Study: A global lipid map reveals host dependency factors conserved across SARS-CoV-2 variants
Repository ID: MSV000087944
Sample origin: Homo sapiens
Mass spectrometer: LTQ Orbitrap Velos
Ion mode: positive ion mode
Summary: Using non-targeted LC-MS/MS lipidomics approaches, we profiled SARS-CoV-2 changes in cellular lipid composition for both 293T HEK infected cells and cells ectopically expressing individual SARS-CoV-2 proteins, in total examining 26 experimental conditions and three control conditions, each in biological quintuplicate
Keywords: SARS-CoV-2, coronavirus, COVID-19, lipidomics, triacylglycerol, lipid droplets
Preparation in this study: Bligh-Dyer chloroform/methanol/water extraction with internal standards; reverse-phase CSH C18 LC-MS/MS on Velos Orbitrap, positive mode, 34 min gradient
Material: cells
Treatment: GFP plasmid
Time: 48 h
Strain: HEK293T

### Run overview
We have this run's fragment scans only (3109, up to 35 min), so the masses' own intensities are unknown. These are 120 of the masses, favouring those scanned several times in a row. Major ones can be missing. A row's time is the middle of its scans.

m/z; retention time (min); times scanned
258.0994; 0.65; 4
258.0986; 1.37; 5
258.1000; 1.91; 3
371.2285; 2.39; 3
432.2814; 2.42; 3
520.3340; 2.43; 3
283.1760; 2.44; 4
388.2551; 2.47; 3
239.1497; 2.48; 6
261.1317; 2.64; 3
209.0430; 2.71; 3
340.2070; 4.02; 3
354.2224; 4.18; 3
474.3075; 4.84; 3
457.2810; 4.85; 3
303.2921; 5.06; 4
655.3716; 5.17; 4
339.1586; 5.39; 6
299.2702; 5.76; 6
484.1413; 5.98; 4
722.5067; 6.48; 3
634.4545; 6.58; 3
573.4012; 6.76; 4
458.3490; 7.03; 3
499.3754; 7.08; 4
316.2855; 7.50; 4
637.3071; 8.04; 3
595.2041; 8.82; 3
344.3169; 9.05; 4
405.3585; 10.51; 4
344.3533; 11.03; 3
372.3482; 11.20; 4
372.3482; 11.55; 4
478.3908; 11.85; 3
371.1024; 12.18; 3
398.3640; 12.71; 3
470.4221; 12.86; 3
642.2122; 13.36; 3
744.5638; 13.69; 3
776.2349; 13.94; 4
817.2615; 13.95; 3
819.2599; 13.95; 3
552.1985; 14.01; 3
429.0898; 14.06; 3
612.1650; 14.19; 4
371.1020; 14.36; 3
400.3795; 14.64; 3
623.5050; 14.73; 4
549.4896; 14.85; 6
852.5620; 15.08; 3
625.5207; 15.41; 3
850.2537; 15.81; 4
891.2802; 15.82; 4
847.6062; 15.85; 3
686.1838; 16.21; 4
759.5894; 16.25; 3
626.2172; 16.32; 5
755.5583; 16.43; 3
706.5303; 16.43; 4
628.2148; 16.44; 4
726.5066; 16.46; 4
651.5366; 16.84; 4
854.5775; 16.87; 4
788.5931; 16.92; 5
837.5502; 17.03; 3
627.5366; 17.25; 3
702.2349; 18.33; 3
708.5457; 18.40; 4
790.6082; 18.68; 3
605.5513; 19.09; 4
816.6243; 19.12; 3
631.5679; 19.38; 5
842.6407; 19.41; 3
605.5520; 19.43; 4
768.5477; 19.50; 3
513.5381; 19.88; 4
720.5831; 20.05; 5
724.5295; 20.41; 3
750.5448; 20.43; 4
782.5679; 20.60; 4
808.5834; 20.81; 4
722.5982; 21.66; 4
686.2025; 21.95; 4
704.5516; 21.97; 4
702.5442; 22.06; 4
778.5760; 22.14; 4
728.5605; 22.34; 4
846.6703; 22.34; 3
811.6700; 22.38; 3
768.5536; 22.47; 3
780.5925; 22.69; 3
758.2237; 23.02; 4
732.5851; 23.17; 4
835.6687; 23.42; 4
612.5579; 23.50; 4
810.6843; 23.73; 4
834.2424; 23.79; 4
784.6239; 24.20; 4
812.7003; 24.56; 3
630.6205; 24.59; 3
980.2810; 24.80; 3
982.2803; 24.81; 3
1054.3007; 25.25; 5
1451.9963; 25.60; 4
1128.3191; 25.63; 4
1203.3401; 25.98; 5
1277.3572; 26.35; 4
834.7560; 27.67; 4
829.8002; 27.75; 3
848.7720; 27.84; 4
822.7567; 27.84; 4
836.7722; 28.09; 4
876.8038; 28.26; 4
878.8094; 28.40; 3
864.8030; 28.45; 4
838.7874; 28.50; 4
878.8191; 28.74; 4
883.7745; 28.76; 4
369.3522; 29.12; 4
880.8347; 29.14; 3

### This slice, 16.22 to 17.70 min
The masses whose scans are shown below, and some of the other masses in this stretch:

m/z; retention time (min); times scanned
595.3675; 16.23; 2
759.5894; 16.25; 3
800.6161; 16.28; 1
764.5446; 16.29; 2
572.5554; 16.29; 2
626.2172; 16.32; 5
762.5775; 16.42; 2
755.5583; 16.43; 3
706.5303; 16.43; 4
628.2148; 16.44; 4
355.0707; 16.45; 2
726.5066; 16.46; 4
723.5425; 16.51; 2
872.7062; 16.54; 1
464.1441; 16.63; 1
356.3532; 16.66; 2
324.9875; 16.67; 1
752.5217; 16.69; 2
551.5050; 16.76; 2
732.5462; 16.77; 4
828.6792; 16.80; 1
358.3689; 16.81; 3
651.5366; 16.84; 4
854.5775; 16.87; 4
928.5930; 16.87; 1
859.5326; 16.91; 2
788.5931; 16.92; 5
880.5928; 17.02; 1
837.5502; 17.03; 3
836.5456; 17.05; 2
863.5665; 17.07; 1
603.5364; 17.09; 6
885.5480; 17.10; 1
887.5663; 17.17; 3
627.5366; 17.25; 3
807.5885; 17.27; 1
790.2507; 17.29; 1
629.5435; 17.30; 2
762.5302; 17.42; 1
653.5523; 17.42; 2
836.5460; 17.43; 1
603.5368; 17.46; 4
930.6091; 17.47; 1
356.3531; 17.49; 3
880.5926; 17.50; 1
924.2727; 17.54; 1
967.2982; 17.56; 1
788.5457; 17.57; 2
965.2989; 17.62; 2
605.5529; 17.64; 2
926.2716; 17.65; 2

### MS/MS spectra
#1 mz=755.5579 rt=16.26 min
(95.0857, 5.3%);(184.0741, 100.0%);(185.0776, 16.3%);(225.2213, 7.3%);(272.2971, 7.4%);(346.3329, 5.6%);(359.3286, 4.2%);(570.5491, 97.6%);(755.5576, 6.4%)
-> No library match. Formula candidates: C45H75N2O7+ 0.12. Fragments with one fitting formula: 95.0857 C7H11+.

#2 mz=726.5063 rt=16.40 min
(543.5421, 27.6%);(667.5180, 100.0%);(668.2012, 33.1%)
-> Ion formula probably C38H74NNaO8P+. A better scan would help confirm this.

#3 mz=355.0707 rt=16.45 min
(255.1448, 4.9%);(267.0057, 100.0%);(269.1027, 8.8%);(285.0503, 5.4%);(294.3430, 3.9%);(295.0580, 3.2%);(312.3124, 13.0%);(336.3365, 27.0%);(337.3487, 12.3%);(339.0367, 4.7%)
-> Likely siloxane background ion. A better scan would help confirm this.

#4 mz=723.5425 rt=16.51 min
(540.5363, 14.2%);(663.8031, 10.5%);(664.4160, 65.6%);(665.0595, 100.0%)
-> Ion formula C39H77N2NaO6P+; adduct and structure open. A better scan would help confirm this. Much of the strong signal is not assigned to this ion.

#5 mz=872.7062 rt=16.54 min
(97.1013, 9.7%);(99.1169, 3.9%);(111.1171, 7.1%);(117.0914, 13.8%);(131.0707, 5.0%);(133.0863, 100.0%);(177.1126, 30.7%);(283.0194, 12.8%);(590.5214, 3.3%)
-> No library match. Formula: undetermined. Fragments with one fitting formula: 133.0863 C6H13O3+, 131.0707 C6H11O3+, 117.0914 C6H13O2+, 111.1171 C8H15+, 97.1013 C7H13+. Commonly read as 133.0863 (polyethylene glycol unit), though other structures fit.

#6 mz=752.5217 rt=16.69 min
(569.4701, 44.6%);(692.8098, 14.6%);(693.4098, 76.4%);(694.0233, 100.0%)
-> Ion formula probably C40H76NNaO8P+. Much of the strong signal is not assigned to this ion.

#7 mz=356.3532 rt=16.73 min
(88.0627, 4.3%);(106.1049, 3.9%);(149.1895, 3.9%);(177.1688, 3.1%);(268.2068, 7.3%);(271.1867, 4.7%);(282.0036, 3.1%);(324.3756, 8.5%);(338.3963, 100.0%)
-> Ion formula probably C22H46NO2+. Much of the strong signal is not assigned to this ion.

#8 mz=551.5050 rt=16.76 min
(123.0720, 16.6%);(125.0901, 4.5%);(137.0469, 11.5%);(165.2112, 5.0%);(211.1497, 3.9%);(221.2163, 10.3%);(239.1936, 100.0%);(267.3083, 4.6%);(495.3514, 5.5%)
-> Ion formula C35H67O4+; adduct and structure open. A better scan would help confirm this. Much of the strong signal is not assigned to this ion.

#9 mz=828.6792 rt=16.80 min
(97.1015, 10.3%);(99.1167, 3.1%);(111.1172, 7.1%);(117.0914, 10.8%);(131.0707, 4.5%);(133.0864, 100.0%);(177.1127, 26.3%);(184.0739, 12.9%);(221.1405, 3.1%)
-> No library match. Formula: undetermined. Fragments with one fitting formula: 133.0864 C6H13O3+, 117.0914 C6H13O2+, 111.1172 C8H15+, 97.1015 C7H13+. Commonly read as 133.0864 (polyethylene glycol unit), though other structures fit.

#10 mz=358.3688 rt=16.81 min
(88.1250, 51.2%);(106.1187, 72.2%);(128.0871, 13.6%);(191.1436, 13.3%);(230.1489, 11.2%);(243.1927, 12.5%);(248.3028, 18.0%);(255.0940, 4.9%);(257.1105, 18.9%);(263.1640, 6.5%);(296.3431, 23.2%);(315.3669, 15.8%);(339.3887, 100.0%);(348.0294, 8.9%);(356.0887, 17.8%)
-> Ion formula C22H48NO2+; adduct and structure open.

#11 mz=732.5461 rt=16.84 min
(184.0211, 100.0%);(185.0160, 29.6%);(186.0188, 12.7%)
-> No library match. Formula candidates: C40H80NO6P2+ 0.30.

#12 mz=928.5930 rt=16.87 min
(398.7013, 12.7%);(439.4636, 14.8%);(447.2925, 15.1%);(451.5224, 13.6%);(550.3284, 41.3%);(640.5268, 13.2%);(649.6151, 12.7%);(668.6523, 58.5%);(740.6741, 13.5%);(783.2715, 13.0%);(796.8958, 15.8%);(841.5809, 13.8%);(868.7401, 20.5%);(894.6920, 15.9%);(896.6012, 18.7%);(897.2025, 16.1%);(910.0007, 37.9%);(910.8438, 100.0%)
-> Ion formula probably C49H87NO13P+.

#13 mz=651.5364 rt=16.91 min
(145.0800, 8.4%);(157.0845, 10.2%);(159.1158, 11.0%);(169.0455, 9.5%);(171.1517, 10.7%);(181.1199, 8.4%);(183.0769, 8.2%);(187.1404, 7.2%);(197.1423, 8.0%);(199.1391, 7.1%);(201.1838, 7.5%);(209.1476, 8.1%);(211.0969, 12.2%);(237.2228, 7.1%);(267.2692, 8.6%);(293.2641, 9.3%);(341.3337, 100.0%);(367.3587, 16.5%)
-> Ion formula probably C43H71O4+. A better scan would help confirm this. Much of the strong signal is not assigned to this ion.

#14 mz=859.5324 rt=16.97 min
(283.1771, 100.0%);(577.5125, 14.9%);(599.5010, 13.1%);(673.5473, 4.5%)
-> Ion formula probably C43H81NaO13P+.

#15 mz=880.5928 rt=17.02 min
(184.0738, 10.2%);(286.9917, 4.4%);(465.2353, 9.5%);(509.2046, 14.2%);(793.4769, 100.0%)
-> Ion formula probably C45H87NO13P+. A better scan would help confirm this.

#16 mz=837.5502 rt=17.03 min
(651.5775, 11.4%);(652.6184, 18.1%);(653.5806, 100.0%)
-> Ion formula probably C46H79NO10P+. What was isolated is the M+1 isotope of that ion.

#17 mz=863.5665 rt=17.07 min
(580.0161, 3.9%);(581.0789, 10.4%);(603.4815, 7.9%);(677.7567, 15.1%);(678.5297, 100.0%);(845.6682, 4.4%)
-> A weak lead: PI 36:2, C45H83O13P, [M+H]+. This ion alone may not settle the call.

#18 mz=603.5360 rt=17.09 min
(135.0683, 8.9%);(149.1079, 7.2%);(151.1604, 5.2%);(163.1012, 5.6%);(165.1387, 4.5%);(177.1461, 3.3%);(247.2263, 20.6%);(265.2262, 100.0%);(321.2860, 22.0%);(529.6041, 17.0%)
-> Ion formula probably C39H71O4+. Much of the strong signal is not assigned to this ion.

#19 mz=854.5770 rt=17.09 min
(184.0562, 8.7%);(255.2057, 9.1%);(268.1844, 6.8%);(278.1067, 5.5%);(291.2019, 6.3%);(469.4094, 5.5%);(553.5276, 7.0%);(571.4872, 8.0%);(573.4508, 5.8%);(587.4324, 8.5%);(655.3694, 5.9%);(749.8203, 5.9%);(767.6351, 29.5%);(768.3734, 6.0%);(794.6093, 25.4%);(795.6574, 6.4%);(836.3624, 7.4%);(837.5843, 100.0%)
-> Ion formula probably C43H85NO13P+. A better scan would help confirm this. Much of the strong signal is not assigned to this ion.

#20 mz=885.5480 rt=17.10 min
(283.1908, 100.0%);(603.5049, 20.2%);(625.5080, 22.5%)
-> Comes out with scan 17, and together they fit one molecule, C45H83O13P, as [M+H]+ there and [M+Na]+ here. So this ion is probably C45H83NaO13P+.

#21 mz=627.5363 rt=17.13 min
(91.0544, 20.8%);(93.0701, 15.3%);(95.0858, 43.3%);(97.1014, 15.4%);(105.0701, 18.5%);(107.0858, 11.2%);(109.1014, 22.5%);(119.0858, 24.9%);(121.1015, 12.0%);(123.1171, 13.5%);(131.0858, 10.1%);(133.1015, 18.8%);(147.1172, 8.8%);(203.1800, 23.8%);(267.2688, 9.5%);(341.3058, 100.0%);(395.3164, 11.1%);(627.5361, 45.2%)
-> Ion formula probably C41H71O4+.

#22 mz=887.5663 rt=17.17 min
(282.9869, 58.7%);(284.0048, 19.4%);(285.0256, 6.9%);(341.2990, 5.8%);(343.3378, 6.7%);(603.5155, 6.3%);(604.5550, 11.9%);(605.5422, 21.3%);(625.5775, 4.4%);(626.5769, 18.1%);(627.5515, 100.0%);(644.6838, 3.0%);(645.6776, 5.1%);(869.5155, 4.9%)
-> Likely the lipid PI 38:4 (C47H83O13P, [M+H]+). A better scan would help confirm this.

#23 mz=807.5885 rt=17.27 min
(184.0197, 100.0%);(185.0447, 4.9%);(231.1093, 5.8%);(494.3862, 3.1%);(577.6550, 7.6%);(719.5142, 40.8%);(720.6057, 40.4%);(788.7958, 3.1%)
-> A weak lead: PC 34:2;O2, C42H80NO10P, [M+NH4]+. A better scan would help confirm this.

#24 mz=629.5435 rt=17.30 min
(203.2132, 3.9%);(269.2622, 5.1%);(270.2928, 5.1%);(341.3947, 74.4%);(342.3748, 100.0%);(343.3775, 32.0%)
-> Ion formula probably C41H71O4+. What was isolated is the M+2 isotope of that ion.

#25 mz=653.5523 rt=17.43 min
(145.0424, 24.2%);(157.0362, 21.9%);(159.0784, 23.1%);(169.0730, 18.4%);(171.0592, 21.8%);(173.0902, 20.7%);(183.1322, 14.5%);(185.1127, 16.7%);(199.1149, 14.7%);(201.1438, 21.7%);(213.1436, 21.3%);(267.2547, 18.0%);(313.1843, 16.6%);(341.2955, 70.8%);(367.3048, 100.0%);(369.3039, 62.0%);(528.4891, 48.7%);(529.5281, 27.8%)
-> Ion formula C43H73O4+; adduct and structure open. A better scan would help confirm this. Much of the strong signal is not assigned to this ion.

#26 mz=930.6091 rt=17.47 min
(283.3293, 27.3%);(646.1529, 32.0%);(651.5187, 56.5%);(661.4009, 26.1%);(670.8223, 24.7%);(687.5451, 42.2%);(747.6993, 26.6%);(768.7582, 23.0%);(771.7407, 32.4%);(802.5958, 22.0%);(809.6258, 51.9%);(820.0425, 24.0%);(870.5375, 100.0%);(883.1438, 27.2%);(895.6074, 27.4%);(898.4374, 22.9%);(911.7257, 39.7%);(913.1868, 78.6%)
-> Ion formula probably C49H89NO13P+.

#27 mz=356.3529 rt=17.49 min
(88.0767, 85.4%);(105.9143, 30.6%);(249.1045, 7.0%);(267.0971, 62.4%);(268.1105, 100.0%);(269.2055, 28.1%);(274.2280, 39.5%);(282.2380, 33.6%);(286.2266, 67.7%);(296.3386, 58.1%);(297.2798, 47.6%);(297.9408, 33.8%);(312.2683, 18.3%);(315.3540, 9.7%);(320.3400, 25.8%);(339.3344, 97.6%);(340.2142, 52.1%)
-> Ion formula C22H46NO2+; adduct and structure open. Much of the strong signal is not assigned to this ion.

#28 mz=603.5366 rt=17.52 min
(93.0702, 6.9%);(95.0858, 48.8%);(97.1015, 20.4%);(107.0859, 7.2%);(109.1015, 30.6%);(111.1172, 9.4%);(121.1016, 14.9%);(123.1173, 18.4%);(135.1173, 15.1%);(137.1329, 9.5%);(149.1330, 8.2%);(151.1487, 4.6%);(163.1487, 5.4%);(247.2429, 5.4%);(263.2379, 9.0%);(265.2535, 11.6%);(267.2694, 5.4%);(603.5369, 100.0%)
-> Ion formula C39H71O4+; adduct and structure open.

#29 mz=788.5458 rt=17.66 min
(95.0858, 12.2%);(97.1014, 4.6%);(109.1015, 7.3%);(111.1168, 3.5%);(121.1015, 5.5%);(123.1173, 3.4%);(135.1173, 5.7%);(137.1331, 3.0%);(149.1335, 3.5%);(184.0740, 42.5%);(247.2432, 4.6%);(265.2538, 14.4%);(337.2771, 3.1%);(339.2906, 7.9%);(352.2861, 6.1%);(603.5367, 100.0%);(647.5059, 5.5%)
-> phosphatidylserine; PS 36:2; C42H78NO10P; [M+H]+. Sum composition; the individual chains are not resolved.

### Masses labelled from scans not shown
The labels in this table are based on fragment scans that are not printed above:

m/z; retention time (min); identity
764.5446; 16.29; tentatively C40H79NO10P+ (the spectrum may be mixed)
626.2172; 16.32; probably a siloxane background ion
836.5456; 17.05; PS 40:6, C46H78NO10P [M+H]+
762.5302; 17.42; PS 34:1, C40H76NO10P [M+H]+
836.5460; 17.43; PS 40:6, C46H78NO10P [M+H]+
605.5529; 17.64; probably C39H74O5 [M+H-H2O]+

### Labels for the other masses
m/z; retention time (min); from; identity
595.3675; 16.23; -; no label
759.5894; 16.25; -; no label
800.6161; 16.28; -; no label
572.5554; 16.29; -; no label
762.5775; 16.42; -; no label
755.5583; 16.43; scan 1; no label
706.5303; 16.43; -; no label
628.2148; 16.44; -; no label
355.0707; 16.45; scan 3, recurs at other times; probably a siloxane background ion (perhaps background, or a peak's tail)
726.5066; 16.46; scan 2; tentatively C38H74NNaO8P+
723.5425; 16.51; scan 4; probably C39H77N2NaO6P+ (the spectrum may be mixed)
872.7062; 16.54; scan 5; no label
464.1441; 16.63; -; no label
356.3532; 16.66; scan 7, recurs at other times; tentatively C22H46NO2+ (the spectrum may be mixed) (perhaps background, or a peak's tail)
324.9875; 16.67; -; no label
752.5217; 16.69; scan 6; tentatively C40H76NNaO8P+ (the spectrum may be mixed)
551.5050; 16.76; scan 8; probably C35H67O4+ (the spectrum may be mixed)
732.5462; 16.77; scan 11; no label
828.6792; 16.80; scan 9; no label
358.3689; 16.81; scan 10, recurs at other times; probably C22H48NO2+ (perhaps background, or a peak's tail)
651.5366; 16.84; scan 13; tentatively C43H71O4+ (the spectrum may be mixed)
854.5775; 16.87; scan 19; tentatively C43H85NO13P+ (the spectrum may be mixed)
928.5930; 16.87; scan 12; tentatively C49H87NO13P+
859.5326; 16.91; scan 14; tentatively C43H81NaO13P+
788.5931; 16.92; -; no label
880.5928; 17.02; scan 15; tentatively C45H87NO13P+
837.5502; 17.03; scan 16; perhaps an isotope peak of C46H79NO10P+
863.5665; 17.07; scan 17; tentatively PI 36:2, C45H83O13P [M+H]+
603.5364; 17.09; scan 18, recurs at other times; tentatively C39H71O4+ (the spectrum may be mixed) (perhaps background, or a peak's tail)
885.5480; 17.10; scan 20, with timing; probably [M+Na]+ of the molecule that gives 863.5665 (tentatively PI 36:2)
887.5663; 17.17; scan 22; likely PI 38:4, C47H83O13P [M+H]+
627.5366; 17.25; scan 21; tentatively C41H71O4+
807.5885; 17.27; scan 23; tentatively PC 34:2;O2, C42H80NO10P [M+NH4]+
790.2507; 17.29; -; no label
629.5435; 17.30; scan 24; perhaps an isotope peak of C41H71O4+
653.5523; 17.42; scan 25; probably C43H73O4+ (the spectrum may be mixed)
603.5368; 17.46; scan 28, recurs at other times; C39H71O4+ (perhaps background, or a peak's tail)
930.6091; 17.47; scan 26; tentatively C49H89NO13P+
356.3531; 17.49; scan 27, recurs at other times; probably C22H46NO2+ (the spectrum may be mixed) (perhaps background, or a peak's tail)
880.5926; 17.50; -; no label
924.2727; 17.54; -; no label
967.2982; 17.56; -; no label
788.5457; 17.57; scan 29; PS 36:2, C42H78NO10P [M+H]+
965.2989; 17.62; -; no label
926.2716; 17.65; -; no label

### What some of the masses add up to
- At 17.07 min, 2 masses probably come from one molecule, tentatively PI 36:2 (C45H83O13P): 863.5665 [M+H]+ and 885.5480 [M+Na]+.